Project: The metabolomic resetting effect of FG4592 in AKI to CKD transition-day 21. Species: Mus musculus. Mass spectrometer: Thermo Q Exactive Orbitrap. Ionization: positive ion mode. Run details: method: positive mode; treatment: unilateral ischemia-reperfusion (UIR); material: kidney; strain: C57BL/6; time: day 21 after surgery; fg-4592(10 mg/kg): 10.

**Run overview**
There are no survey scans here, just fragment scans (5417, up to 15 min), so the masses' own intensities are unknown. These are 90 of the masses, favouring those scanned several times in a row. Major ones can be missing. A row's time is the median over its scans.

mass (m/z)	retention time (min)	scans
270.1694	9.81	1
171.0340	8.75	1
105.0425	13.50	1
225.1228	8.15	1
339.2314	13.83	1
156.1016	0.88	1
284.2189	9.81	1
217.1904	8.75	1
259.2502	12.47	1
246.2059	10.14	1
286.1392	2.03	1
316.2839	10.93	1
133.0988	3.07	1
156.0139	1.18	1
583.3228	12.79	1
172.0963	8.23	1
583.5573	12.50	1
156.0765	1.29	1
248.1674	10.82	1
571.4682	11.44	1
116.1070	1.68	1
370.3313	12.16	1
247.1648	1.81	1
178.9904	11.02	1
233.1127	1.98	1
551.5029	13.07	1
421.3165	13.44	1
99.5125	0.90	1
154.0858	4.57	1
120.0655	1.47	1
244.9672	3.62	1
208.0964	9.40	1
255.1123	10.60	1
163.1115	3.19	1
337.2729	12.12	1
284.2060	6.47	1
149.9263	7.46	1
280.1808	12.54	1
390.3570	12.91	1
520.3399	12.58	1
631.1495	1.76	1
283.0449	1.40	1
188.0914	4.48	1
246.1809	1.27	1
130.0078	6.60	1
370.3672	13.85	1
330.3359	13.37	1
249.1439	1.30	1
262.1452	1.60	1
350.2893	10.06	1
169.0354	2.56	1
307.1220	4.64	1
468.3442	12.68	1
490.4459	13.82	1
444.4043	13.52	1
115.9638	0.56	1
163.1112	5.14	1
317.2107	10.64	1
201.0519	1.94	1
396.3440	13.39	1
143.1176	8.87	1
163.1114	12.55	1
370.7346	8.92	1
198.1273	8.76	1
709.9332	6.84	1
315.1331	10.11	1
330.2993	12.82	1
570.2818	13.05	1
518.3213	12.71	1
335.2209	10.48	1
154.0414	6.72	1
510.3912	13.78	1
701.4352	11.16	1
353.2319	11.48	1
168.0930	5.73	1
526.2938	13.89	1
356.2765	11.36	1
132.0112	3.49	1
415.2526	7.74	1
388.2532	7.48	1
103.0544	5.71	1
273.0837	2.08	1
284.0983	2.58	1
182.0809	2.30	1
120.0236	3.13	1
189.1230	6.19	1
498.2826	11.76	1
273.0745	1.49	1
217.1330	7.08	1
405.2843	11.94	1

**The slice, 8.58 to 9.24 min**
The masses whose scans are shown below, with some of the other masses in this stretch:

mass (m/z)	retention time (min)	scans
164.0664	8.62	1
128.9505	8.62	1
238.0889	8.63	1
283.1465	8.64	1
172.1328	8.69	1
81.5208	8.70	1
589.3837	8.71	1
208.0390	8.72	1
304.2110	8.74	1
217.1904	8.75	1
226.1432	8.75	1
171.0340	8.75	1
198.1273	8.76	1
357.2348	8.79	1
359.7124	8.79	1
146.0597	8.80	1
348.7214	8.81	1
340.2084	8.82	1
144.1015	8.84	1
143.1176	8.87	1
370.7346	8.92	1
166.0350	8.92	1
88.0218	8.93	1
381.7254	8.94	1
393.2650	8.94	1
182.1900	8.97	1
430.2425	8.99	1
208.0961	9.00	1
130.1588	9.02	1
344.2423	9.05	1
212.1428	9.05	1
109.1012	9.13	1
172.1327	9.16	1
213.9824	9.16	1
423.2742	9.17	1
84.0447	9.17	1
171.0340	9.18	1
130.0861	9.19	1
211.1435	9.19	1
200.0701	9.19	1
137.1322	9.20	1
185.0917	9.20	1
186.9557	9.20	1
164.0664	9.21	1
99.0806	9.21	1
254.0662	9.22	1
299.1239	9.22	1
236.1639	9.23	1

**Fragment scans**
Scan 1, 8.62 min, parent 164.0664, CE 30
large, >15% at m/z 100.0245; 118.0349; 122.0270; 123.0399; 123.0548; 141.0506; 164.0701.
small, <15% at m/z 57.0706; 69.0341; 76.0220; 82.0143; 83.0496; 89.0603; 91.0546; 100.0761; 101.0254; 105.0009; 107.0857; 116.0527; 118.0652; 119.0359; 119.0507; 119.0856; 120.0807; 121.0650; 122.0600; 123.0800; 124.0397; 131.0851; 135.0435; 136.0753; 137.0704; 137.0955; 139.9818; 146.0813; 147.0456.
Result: No annotation. The spectrum may be mixed.

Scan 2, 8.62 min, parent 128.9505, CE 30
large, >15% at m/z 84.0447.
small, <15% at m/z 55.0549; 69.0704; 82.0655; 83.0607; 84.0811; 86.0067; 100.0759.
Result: Unassigned. The spectrum may be mixed.

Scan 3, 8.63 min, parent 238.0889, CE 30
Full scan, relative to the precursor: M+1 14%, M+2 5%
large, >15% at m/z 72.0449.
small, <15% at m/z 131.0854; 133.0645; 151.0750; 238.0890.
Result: Tentative composition C12H16NO2S+.
Peak formulas, by exact mass:
  238.0890 precursor
  151.0750 C9H11O2+ loss of C3H5NS
  131.0854 C10H11+
  72.0449 C3H6NO+

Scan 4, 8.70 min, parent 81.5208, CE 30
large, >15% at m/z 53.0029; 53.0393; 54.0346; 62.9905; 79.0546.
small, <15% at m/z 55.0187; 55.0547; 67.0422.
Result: Unknown.

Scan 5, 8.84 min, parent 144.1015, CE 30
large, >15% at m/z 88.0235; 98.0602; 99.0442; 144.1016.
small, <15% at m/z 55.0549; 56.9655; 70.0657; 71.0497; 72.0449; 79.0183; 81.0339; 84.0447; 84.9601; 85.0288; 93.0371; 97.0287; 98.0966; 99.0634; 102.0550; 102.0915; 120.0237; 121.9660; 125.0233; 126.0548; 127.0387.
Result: Tentative composition C7H14NO2+. This spectrum alone may not be enough to confirm it. The spectrum may be mixed.
Peak formulas, by exact mass:
  144.1016 precursor
  102.0915 C5H12NO+ loss of C2H2O
  102.0550 C4H8NO2+ loss of C3H6
  99.0442 C5H7O2+ loss of C2H7N
  98.0966 C6H12N+ loss of CH2O2
  98.0602 C5H8NO+ loss of C2H6O
  79.0183 C5H3O+
  72.0449 C3H6NO+ loss of C4H8O
  71.0497 C4H7O+ loss of C3H7NO
  70.0657 C4H8N+ loss of C3H6O2

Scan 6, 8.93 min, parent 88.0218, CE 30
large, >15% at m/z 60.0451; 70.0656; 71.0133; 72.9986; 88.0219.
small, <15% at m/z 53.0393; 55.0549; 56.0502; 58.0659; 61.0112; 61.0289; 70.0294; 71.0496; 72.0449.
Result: Small ions: 56.0502 C3H6N+. The spectrum may be mixed.

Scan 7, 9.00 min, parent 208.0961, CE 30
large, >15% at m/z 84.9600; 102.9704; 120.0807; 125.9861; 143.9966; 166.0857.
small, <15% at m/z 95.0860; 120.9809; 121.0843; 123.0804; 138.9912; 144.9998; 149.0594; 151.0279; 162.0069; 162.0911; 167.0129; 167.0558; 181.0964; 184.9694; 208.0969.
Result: Tentative composition C11H14NO3+. This spectrum alone may not be enough to confirm it. Some main peaks are unassigned, so the spectrum may be mixed. The spectrum may be mixed.

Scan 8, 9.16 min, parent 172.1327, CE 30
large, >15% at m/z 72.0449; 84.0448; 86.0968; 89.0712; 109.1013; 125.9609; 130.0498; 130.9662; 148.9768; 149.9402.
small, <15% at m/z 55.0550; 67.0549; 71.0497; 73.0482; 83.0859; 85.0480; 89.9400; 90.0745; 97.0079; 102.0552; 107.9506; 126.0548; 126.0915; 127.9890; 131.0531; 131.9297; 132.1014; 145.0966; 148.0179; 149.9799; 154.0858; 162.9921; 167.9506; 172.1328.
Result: C9H18NO2+; most likely C9H17NO2 as [M+H]+. No structure assigned. Some main peaks are unassigned, so the spectrum may be mixed. The spectrum may be mixed.

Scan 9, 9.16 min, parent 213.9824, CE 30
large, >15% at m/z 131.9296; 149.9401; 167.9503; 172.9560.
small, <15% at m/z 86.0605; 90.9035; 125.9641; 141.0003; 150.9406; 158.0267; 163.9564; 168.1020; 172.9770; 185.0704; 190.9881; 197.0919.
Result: Likely iron adduct ion: FeC6H9N3Cl+.

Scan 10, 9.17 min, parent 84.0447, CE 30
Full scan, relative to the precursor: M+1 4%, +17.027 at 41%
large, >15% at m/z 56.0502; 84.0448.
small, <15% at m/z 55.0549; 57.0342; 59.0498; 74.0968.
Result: Mass differences fit CO to 56.0502. Small ions: 56.0502 C3H6N+. Candidate ion formulas, none certain: C4H6NO+ 0.27.

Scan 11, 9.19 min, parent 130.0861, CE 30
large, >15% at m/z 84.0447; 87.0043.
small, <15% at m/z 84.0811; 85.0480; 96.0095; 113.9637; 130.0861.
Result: C6H12NO2+; most likely C6H11NO2 as [M+H]+. No structure assigned. The spectrum may be mixed.
Peak formulas, by exact mass:
  130.0861 precursor
  84.0811 C5H10N+ loss of CH2O2
  84.0447 C4H6NO+ loss of C2H6O

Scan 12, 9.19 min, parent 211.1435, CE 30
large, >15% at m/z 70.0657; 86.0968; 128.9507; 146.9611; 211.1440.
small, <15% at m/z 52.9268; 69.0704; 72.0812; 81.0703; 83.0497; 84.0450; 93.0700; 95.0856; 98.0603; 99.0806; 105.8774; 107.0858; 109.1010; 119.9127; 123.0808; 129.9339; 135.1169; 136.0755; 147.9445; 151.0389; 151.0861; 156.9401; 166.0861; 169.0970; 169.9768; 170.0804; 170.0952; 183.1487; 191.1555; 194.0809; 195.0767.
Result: Tentative composition C11H19N2O2+. Likely class: Carboxylic acids and derivatives. The spectrum may be mixed.
Peak formulas, by exact mass:
  211.1440 precursor
  183.1487 C10H19N2O+ loss of CO
  169.0970 C8H13N2O2+ loss of C3H6
  166.0861 C9H12NO2+ loss of C2H7N
  151.0861 C8H11N2O+ loss of C3H8O
  136.0755 C8H10NO+ loss of C3H9NO
  135.1169 C10H15+ loss of CH4N2O2
  123.0808 C8H11O+ loss of C3H8N2O
  109.1010 C8H13+
  107.0858 C8H11+
  99.0806 C6H11O+
  98.0603 C5H8NO+
  95.0856 C7H11+
  93.0700 C7H9+
  86.0968 C5H12N+
  84.0450 C4H6NO+
  83.0497 C5H7O+
  81.0703 C6H9+
  72.0812 C4H10N+
  70.0657 C4H8N+
  69.0704 C5H9+

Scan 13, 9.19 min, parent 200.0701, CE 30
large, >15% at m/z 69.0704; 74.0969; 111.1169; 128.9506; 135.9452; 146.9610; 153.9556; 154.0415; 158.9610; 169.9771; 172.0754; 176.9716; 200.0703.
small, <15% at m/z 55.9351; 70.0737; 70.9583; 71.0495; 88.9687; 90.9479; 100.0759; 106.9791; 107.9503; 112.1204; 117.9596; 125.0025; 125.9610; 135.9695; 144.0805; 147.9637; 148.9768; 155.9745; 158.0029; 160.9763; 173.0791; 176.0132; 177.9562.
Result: Tentative composition C12H10NO2+. This spectrum alone may not be enough to confirm it. Some main peaks are unassigned, so the spectrum may be mixed. The spectrum may be mixed.

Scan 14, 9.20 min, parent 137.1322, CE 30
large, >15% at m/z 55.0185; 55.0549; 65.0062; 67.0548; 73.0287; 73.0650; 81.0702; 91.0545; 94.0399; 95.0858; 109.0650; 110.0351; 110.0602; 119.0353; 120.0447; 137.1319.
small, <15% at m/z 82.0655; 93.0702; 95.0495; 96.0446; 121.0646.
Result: Composition C10H17+; not identified further. The spectrum may be mixed.

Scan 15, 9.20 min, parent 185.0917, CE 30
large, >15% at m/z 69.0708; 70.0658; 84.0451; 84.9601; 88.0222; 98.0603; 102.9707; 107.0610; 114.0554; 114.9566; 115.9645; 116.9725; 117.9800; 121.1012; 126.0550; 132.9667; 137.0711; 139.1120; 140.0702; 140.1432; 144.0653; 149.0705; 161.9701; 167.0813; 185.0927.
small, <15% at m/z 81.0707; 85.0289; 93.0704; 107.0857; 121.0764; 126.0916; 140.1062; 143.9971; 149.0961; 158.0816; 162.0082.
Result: Tentative composition C8H13N2O3+. The spectrum may be mixed.
Peak formulas, by exact mass:
  185.0927 precursor
  167.0813 C8H11N2O2+ loss of H2O
  158.0816 C7H12NO3+ loss of HCN
  149.0705 C8H9N2O+ loss of 2 H2O
  144.0653 C6H10NO3+ loss of C2H3N
  140.0702 C7H10NO2+ loss of CH3NO
  137.0711 C7H9N2O+ loss of CH4O2
  126.0916 C7H12NO+ loss of CHNO2
  126.0550 C6H8NO2+ loss of C2H5NO
  121.0764 C7H9N2+ loss of CH2O2 + H2O
  114.0554 C5H8NO2+ loss of C3H5NO
  107.0610 C6H7N2+ loss of C2H6O3
  98.0603 C5H8NO+ loss of C3H5NO2
  93.0704 C7H9+ loss of CH4N2O3
  85.0289 C4H5O2+
  84.0451 C4H6NO+
  81.0707 C6H9+
  70.0658 C4H8N+
  69.0708 C5H9+

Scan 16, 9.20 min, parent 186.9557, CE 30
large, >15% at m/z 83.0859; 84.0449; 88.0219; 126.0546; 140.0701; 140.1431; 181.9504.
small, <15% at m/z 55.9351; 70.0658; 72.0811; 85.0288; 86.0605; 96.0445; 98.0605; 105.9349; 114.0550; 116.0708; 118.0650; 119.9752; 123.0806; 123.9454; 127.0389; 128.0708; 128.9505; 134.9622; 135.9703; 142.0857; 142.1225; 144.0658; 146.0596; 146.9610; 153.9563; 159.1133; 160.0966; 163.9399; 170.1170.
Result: Likely iron adduct ion: FeC4H5NO4+. The spectrum may be mixed.

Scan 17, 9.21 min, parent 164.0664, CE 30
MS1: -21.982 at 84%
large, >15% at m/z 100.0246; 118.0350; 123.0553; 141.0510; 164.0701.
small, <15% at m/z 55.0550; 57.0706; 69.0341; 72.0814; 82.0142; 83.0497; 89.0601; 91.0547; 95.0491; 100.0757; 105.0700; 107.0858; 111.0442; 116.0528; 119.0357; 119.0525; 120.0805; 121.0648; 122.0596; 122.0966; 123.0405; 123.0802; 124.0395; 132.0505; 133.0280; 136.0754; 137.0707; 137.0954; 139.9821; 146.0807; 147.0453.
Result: Small ions: 105.0700 C8H9+, 100.0757 C5H10NO+, 89.0601 C4H9O2+.

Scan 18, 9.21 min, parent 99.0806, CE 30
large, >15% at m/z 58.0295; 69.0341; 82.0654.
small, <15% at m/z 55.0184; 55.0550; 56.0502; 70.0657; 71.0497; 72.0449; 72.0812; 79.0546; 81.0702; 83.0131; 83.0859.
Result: Tentative composition C6H11O+. The spectrum may be mixed.

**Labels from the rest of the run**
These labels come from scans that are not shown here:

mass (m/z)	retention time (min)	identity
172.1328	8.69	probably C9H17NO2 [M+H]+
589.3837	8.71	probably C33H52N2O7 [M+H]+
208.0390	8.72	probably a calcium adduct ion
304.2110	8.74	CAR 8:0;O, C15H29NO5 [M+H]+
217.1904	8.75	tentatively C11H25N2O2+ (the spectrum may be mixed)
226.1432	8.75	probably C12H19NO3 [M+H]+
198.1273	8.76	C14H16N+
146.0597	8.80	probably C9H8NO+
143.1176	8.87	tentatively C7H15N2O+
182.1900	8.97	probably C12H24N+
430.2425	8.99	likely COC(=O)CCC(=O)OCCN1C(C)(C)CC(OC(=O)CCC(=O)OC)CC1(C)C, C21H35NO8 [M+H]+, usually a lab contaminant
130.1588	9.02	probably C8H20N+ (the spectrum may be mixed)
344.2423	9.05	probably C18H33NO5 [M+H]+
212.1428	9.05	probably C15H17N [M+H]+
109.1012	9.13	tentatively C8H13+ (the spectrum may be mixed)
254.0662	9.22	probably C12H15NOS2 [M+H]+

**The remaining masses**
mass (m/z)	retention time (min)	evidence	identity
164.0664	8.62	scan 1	no label
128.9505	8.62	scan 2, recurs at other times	no label (perhaps background, or a peak's tail)
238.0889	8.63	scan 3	tentatively C12H16NO2S+
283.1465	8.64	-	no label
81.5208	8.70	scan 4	no label
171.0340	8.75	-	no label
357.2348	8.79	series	probably an ethoxylated polymer, one of a series with steps of C2H4O
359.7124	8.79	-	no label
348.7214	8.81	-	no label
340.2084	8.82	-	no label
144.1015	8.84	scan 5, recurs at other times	tentatively C7H14NO2+ (the spectrum may be mixed) (perhaps background, or a peak's tail)
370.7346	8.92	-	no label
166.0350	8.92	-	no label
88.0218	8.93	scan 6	no label
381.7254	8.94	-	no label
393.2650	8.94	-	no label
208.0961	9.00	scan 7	tentatively C11H14NO3+ (the spectrum may be mixed)
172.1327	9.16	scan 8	probably C9H17NO2 [M+H]+ (the spectrum may be mixed)
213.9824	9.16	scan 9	probably an iron adduct ion
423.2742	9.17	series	probably an ethoxylated polymer, one of a series with steps of C2H4O
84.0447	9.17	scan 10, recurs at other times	no label (perhaps background, or a peak's tail)
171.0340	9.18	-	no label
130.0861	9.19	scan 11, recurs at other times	probably C6H11NO2 [M+H]+ (the spectrum may be mixed) (perhaps background, or a peak's tail)
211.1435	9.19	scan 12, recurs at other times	tentatively C11H19N2O2+ (the spectrum may be mixed) (perhaps background, or a peak's tail)
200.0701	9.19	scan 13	tentatively C12H10NO2+ (the spectrum may be mixed)
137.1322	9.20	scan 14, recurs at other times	probably C10H17+ (the spectrum may be mixed) (perhaps background, or a peak's tail)
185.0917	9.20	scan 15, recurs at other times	tentatively C8H13N2O3+ (the spectrum may be mixed) (perhaps background, or a peak's tail)
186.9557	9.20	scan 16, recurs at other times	probably an iron adduct ion (perhaps background, or a peak's tail)
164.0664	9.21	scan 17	no label
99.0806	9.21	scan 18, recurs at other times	tentatively C6H11O+ (the spectrum may be mixed) (perhaps background, or a peak's tail)
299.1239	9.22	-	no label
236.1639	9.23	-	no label